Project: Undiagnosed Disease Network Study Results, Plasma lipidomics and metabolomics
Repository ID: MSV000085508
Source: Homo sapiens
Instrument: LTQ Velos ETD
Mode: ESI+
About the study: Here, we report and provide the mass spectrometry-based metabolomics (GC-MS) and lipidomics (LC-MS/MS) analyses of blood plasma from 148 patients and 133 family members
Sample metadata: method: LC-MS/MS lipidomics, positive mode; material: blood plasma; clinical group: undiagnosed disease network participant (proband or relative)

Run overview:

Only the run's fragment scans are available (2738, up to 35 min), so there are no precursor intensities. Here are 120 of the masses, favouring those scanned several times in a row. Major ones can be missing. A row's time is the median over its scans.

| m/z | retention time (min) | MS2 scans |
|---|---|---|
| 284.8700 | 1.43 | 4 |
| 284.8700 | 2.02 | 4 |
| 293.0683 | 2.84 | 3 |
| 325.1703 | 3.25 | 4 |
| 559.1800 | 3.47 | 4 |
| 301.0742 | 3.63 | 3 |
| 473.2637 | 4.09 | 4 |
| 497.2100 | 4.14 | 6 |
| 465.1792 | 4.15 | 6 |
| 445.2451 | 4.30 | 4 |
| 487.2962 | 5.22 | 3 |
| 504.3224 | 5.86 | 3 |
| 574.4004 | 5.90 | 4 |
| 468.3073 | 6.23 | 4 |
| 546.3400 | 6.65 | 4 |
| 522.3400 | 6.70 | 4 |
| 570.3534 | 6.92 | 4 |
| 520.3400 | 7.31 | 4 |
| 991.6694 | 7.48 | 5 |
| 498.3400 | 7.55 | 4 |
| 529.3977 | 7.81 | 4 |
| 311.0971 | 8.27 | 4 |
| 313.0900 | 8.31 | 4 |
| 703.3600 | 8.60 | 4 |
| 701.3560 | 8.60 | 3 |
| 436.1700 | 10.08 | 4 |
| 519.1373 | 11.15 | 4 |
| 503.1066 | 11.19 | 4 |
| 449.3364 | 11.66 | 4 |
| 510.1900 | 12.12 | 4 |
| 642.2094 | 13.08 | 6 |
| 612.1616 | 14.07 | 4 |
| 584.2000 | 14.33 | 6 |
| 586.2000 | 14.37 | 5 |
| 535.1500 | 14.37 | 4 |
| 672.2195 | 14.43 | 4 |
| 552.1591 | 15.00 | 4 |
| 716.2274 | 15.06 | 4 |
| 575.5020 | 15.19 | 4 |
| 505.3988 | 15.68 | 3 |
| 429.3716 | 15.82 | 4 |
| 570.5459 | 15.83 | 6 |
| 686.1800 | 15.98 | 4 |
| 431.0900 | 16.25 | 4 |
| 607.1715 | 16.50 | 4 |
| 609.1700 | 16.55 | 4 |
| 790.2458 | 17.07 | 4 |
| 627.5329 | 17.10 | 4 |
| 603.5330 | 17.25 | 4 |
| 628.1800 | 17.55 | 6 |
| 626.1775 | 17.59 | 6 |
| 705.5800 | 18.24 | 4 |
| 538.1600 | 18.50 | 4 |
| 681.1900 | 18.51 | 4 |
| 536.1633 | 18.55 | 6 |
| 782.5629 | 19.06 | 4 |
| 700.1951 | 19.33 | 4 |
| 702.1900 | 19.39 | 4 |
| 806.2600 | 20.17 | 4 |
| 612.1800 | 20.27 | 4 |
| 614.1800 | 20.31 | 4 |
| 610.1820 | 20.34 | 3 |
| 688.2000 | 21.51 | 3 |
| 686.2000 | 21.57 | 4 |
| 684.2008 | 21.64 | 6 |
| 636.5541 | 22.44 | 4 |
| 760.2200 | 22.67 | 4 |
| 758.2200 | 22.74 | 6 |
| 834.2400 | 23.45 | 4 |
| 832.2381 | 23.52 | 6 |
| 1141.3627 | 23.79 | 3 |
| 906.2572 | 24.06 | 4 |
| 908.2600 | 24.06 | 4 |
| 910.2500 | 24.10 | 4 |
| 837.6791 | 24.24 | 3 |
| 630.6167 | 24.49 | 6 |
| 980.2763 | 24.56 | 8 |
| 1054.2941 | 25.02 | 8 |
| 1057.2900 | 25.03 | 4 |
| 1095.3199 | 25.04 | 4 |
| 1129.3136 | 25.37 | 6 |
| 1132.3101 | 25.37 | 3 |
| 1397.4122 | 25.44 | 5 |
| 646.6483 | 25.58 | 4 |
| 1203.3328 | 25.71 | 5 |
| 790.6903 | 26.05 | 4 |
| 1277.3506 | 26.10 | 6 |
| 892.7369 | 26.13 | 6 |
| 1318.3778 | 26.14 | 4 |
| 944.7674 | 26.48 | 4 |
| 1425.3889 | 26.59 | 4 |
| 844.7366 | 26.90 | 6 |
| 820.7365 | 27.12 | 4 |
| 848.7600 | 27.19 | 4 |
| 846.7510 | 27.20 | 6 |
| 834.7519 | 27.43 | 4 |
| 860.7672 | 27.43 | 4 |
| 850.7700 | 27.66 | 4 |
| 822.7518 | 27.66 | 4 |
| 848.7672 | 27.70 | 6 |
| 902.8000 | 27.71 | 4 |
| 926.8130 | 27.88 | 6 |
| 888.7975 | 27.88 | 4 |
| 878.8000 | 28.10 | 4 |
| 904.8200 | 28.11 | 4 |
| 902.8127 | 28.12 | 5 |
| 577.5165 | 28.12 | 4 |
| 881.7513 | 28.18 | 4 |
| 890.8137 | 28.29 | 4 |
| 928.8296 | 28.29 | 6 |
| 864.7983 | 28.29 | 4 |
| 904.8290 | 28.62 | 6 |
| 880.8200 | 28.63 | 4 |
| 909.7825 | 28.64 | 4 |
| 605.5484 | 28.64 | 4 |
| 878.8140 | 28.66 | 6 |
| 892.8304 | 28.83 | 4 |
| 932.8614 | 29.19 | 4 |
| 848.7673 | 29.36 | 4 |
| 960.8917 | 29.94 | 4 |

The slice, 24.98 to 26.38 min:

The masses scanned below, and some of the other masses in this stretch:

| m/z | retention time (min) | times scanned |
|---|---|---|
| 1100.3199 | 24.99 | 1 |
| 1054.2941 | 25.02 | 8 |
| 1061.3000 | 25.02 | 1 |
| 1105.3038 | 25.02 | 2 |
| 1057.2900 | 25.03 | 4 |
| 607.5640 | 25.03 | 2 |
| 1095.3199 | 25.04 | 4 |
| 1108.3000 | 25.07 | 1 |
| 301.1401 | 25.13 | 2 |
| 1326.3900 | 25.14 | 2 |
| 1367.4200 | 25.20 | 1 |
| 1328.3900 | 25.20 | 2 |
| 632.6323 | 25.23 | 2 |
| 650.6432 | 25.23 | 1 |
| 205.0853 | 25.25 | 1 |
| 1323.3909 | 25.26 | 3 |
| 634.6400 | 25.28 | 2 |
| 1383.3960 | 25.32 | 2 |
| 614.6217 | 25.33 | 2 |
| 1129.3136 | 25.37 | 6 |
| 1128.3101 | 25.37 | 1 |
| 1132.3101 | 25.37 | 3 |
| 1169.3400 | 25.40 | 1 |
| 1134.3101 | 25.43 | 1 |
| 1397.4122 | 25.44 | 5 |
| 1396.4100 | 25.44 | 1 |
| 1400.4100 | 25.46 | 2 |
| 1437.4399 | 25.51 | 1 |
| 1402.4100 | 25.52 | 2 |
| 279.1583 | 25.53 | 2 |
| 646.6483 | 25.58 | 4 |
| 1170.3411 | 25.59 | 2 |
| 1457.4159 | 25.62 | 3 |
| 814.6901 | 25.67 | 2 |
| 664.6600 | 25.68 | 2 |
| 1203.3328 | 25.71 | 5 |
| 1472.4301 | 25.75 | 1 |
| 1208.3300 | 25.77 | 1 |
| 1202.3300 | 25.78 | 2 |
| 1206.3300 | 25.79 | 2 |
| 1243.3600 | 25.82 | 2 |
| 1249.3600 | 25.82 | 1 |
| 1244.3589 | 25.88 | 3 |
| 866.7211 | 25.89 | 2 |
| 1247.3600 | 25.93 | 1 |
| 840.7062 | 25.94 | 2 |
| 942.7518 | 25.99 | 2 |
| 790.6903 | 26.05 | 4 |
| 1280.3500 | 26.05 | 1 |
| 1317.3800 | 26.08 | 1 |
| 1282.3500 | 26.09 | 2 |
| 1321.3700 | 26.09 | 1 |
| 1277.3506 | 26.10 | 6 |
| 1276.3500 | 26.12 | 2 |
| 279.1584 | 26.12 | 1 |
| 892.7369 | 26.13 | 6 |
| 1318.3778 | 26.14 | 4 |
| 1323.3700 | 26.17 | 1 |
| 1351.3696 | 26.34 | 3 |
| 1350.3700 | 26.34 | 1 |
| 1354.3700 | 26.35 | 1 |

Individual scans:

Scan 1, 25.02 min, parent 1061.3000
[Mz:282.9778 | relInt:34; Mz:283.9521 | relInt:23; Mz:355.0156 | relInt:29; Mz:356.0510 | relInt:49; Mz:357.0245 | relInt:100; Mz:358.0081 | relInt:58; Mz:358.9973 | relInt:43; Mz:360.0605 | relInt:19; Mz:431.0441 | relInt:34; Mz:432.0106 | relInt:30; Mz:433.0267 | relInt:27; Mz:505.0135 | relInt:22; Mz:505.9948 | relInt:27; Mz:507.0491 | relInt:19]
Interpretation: Reads as siloxane background ion. This scan alone may not settle the call. Estimated probability 0.93.

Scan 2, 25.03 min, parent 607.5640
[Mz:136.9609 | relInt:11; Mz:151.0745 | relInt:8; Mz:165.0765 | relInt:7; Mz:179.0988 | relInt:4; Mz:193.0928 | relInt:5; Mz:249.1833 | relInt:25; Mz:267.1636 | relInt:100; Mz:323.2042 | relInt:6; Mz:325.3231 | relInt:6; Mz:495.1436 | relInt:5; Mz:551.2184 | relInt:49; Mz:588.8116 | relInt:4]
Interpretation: Ion formula C39H75O4+; adduct and structure open. This scan alone may not settle the call.

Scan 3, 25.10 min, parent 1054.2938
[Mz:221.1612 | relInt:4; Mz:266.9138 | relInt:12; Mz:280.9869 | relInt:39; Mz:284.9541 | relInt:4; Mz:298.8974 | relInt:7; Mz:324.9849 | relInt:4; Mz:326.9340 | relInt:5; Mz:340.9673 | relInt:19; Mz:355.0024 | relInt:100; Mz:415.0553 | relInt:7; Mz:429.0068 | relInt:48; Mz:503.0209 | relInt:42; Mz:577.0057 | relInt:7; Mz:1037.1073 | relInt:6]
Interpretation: Reads as siloxane background ion. This scan alone may not settle the call. Estimated probability 0.93.

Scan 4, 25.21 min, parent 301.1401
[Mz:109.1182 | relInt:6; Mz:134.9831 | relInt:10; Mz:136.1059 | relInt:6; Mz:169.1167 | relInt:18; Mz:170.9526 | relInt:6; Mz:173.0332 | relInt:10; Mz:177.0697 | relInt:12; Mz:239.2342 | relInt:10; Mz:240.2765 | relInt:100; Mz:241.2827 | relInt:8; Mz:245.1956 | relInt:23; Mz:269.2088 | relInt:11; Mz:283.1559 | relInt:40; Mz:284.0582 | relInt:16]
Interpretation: Ion formula C16H22NaO4+; adduct and structure open. This ion alone may not settle the call.

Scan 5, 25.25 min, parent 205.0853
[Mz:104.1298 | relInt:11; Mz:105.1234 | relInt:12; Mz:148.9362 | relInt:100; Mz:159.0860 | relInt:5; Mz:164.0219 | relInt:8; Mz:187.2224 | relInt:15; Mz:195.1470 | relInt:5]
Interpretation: Tentative composition C12H13O3+. This scan alone may not settle the call. Much of the strong signal is not assigned to this ion.

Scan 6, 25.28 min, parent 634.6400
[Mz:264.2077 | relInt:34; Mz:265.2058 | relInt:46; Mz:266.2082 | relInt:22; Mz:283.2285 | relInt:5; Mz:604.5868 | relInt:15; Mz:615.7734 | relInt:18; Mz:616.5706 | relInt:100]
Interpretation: Tentative composition C42H82NO2+. What was isolated is the M+2 isotope of that ion.

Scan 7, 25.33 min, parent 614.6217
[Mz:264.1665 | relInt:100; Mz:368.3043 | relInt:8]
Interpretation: Ion formula C42H80NO+; adduct and structure open. This scan alone may not settle the call. Much of the strong signal is not assigned to this ion.

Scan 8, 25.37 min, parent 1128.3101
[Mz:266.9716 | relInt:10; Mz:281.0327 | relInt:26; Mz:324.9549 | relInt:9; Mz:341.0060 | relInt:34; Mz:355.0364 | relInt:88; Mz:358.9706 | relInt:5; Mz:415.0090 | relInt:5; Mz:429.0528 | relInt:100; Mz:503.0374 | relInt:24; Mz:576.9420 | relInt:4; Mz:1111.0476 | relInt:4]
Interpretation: Reads as siloxane background ion. This scan alone may not settle the call. Estimated probability 0.93.

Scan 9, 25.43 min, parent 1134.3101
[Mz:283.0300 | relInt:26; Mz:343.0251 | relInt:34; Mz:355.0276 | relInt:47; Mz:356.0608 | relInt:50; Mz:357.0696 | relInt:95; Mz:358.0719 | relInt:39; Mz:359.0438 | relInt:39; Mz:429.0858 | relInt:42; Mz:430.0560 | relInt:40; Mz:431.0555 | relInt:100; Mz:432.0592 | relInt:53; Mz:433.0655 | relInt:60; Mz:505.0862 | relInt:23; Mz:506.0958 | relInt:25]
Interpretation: Reads as siloxane background ion. This scan alone may not settle the call. Estimated probability 0.93.

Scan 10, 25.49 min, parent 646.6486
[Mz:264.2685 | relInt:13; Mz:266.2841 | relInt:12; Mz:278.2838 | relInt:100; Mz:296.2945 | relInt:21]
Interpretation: Ion formula C43H84NO2+; adduct and structure open. Estimated probability 0.99.
Peak assignments: m/z 296.2945 C19H38NO+ | m/z 278.2838 C19H36N+ | m/z 266.2841 C18H36N+ | m/z 264.2685 C18H34N+

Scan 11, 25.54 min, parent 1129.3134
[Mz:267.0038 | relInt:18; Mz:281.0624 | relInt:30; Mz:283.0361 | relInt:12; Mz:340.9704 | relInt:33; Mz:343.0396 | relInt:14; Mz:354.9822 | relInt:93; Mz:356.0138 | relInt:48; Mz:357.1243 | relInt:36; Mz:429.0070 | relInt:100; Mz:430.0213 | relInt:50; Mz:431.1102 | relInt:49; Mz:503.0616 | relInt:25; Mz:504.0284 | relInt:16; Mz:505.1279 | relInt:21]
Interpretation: Reads as siloxane background ion. This scan alone may not settle the call. Estimated probability 0.93.

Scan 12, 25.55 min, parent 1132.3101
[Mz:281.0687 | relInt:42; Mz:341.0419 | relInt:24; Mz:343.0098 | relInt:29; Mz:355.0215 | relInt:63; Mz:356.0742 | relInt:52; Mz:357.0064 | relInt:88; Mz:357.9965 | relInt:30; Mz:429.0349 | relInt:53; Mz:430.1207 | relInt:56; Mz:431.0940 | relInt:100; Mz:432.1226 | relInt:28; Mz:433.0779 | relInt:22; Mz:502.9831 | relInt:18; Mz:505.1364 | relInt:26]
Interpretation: Reads as siloxane background ion. This scan alone may not settle the call. Estimated probability 0.93.

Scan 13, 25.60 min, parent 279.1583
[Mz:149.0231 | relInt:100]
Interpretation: Likely formula C16H22O4 ([M+H]+, ion C16H23O4+). Estimated probability 0.85. Likely class: Benzene and substituted derivatives.
Peak assignments: m/z 149.0231 C8H5O3+ (C8H18O lost)
Possible structures for C16H22O4 [M+H]+ (probability): Dibutyl phthalate, CCCCOC(=O)c1ccccc1C(=O)OCCCC 0.29 | Diisobutyl phthalate, CC(C)COC(=O)c1ccccc1C(=O)OCC(C)C 0.07 | Octyl hydrogen phthalate, CCCCCCCCOC(=O)c1ccccc1C(=O)O 0.07 | something else 0.57

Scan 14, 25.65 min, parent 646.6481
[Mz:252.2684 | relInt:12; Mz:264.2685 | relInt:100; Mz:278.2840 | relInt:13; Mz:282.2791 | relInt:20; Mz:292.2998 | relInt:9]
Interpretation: ceramide; Cer 18:1;O2/25:0; C43H85NO3; [M+H-H2O]+. Double-bond positions are not determined.
Peak assignments: m/z 292.2998 C20H38N+ | m/z 282.2791 C18H36NO+ | m/z 278.2840 C19H36N+ | m/z 264.2685 C18H34N+ | m/z 252.2684 C17H34N+

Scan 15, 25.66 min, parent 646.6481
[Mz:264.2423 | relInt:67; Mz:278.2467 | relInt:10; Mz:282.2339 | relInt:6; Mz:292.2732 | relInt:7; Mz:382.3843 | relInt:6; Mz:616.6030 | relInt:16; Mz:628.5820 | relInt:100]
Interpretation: Tentative composition C43H84NO2+. This scan alone may not settle the call. Much of the strong signal is not assigned to this ion.

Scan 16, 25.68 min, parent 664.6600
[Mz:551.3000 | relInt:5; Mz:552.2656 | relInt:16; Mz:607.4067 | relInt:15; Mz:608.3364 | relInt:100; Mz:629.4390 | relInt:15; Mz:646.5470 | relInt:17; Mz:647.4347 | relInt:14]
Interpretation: Tentative composition C43H86NO3+. This scan alone may not settle the call. Much of the strong signal is not assigned to this ion.

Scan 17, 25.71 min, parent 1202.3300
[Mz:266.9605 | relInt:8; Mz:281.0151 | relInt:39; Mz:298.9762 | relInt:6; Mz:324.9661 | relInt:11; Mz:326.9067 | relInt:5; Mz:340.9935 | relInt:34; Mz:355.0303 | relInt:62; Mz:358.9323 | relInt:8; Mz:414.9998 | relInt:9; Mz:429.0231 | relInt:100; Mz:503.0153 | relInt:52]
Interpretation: Reads as siloxane background ion. This scan alone may not settle the call. Estimated probability 0.93.

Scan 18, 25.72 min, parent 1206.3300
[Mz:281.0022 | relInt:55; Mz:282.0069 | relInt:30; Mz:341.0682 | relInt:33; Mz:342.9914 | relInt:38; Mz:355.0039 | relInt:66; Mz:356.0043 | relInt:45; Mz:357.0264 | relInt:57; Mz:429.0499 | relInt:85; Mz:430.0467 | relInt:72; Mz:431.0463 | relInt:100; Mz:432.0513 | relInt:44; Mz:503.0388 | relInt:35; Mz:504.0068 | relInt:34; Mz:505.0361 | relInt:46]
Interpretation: Reads as siloxane background ion. This scan alone may not settle the call. Estimated probability 0.93.

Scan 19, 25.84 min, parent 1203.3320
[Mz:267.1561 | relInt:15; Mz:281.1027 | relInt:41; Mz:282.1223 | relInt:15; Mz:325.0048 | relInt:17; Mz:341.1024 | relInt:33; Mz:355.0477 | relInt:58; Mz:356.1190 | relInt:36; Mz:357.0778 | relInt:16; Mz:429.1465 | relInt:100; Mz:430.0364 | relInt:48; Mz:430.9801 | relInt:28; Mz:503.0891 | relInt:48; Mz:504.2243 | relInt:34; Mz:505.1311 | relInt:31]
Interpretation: Reads as siloxane background ion. This scan alone may not settle the call. Estimated probability 0.93.

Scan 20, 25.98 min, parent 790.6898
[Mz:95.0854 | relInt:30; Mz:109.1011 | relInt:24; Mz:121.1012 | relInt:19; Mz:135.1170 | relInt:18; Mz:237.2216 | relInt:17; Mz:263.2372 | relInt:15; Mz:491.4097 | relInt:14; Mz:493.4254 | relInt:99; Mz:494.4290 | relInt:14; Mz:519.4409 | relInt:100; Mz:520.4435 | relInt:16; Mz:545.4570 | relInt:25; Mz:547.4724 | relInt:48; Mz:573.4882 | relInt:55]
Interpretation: triacylglycerol; TG 46:3; C49H88O6; [M+NH4]+.
Peak assignments: m/z 573.4882 C37H65O4+ | m/z 547.4724 C35H63O4+ | m/z 545.4570 C35H61O4+ | m/z 519.4409 C33H59O4+ | m/z 493.4254 C31H57O4+ | m/z 491.4097 C31H55O4+ | m/z 263.2372 C18H31O+ | m/z 237.2216 C16H29O+ | m/z 135.1170 C10H15+ | m/z 121.1012 C9H13+ | m/z 109.1011 C8H13+ | m/z 95.0854 C7H11+

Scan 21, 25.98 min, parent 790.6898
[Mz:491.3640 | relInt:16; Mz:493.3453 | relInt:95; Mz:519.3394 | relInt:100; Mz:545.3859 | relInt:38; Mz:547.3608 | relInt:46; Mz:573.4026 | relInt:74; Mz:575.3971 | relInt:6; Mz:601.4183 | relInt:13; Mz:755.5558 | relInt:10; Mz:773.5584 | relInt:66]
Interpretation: Ion formula C49H92NO6+; adduct and structure open. This scan alone may not settle the call. Much of the strong signal is not assigned to this ion.

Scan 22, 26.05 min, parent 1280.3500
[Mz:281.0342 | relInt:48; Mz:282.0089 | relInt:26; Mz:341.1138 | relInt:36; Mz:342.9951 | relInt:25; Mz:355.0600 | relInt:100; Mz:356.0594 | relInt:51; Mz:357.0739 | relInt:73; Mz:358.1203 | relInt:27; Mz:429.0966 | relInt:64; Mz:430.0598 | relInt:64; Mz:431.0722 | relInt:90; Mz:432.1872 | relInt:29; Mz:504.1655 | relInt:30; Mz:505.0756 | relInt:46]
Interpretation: Reads as siloxane background ion. This scan alone may not settle the call. Estimated probability 0.93.

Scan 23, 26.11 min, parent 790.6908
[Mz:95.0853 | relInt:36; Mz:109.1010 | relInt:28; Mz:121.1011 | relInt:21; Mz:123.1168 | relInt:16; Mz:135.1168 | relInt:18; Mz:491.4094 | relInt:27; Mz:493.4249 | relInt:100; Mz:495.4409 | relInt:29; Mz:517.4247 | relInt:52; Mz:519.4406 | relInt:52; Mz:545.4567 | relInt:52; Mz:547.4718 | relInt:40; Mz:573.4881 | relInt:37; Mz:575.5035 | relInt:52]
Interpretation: Level 3: TG 46:3 | C49H88O6 | [M+NH4]+. Only the total of carbons and double bonds is known.
Peak assignments: m/z 575.5035 C37H67O4+ | m/z 573.4881 C37H65O4+ | m/z 547.4718 C35H63O4+ | m/z 545.4567 C35H61O4+ | m/z 519.4406 C33H59O4+ | m/z 517.4247 C33H57O4+ | m/z 495.4409 C31H59O4+ | m/z 493.4249 C31H57O4+ | m/z 491.4094 C31H55O4+ | m/z 135.1168 C10H15+ | m/z 123.1168 C9H15+ | m/z 121.1011 C9H13+ | m/z 109.1010 C8H13+ | m/z 95.0853 C7H11+

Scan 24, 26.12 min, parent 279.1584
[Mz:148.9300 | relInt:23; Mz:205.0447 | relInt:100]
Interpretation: Ion formula C16H23O4+; adduct and structure open. This scan alone may not settle the call. Much of the strong signal is not assigned to this ion.

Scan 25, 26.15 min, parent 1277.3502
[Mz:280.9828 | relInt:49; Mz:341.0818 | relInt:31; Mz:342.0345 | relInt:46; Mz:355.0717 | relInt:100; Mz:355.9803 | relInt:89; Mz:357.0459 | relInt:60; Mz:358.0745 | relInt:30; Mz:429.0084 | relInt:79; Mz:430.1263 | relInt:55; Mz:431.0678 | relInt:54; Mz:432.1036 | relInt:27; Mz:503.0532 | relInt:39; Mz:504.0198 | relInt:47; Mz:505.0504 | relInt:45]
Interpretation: Reads as siloxane background ion. This scan alone may not settle the call. Estimated probability 0.93.

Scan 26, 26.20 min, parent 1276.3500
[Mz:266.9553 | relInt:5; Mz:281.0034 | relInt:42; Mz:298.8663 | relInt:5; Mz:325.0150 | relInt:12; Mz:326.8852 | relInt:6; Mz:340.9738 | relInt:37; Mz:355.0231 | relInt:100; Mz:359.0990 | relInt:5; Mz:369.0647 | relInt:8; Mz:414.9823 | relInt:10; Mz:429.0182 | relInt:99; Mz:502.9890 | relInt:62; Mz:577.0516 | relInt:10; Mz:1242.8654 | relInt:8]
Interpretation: Reads as siloxane background ion. This scan alone may not settle the call. Estimated probability 0.93.

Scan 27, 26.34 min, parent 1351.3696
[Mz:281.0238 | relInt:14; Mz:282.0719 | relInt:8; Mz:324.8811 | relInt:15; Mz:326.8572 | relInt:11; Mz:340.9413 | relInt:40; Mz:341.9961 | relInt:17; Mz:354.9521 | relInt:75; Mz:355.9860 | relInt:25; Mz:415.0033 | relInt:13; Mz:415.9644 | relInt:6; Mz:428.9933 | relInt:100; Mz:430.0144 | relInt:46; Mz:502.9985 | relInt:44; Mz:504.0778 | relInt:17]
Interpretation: Reads as siloxane background ion. This scan alone may not settle the call. Estimated probability 0.93.

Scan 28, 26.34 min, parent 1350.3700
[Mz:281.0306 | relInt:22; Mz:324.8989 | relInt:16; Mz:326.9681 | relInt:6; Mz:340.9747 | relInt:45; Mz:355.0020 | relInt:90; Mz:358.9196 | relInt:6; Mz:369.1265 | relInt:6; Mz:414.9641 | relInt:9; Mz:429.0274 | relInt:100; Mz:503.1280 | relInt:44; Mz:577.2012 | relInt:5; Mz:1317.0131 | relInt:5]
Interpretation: Reads as siloxane background ion. This scan alone may not settle the call. Estimated probability 0.93.

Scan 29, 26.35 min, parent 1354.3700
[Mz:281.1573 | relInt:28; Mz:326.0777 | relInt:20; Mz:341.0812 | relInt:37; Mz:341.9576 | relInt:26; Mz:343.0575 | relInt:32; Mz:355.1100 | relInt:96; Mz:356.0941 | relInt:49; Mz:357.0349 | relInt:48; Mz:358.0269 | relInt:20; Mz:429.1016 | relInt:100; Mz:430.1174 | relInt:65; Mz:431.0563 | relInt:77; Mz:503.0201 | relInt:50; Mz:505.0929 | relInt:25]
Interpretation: Reads as siloxane background ion. This scan alone may not settle the call. Estimated probability 0.93.

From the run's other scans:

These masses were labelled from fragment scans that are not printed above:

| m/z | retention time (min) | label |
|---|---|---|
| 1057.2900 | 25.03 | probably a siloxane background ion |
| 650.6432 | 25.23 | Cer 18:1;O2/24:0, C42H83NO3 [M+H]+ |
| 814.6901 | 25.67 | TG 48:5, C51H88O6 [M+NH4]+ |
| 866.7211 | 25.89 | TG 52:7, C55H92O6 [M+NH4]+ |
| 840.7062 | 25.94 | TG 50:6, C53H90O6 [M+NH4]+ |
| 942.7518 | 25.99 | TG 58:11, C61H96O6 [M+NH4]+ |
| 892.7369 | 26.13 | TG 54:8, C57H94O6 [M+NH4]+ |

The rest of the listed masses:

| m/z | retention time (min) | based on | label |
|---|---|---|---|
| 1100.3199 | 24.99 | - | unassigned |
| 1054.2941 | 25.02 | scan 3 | probably a siloxane background ion |
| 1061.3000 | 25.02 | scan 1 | probably a siloxane background ion |
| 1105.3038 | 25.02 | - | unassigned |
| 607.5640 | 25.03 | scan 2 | probably C39H75O4+ |
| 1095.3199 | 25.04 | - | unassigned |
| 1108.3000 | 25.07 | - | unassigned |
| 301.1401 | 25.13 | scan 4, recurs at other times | probably C16H22NaO4+ (perhaps background, or a peak's tail) |
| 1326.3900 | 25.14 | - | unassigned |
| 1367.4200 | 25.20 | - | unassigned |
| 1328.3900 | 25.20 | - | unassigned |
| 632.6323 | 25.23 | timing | probably [M+H-H2O]+ of the molecule that gives 650.6432 (Cer 18:1;O2/24:0) |
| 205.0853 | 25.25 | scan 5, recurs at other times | tentatively C12H13O3+ (the spectrum may be mixed) (perhaps background, or a peak's tail) |
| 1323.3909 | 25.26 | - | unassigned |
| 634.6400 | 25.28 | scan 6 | perhaps an isotope peak of C42H82NO2+ |
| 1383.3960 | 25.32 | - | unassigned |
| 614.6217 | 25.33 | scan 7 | probably C42H80NO+ (the spectrum may be mixed) |
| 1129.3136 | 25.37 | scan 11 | probably a siloxane background ion |
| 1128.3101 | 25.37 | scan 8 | probably a siloxane background ion |
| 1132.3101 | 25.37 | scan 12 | probably a siloxane background ion |
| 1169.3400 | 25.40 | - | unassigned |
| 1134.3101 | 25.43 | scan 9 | probably a siloxane background ion |
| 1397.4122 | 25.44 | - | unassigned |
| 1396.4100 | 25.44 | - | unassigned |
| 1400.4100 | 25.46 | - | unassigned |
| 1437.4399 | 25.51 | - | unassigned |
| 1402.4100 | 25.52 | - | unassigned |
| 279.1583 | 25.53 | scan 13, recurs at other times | probably C16H22O4 [M+H]+ (perhaps background, or a peak's tail) |
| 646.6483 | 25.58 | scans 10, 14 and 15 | Cer 18:1;O2/25:0, C43H85NO3 [M+H-H2O]+ |
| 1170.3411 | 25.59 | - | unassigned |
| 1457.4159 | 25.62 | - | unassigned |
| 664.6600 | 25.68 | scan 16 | tentatively C43H86NO3+ (the spectrum may be mixed) |
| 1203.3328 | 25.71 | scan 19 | probably a siloxane background ion |
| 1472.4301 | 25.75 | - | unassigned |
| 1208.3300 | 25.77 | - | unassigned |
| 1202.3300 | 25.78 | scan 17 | probably a siloxane background ion |
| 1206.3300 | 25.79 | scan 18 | probably a siloxane background ion |
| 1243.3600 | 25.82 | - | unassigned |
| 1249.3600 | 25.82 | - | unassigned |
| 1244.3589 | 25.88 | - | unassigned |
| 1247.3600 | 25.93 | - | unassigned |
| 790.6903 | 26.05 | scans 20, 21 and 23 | TG 46:3, C49H88O6 [M+NH4]+ |
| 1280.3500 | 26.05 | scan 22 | probably a siloxane background ion |
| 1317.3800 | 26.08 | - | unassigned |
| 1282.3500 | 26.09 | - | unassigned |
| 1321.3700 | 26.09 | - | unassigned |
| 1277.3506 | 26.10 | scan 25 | probably a siloxane background ion |
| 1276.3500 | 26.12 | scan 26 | probably a siloxane background ion |
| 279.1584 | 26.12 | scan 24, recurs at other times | probably C16H23O4+ (the spectrum may be mixed) (perhaps background, or a peak's tail) |
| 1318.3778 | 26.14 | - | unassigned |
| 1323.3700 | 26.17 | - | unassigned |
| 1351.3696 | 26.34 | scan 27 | probably a siloxane background ion |
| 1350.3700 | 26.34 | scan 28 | probably a siloxane background ion |
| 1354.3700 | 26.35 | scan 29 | probably a siloxane background ion |

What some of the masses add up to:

- At 25.23 min, 2 masses probably come from one molecule, Cer 18:1;O2/24:0 (C42H83NO3): 650.6432 [M+H]+ and 632.6323 [M+H-H2O]+.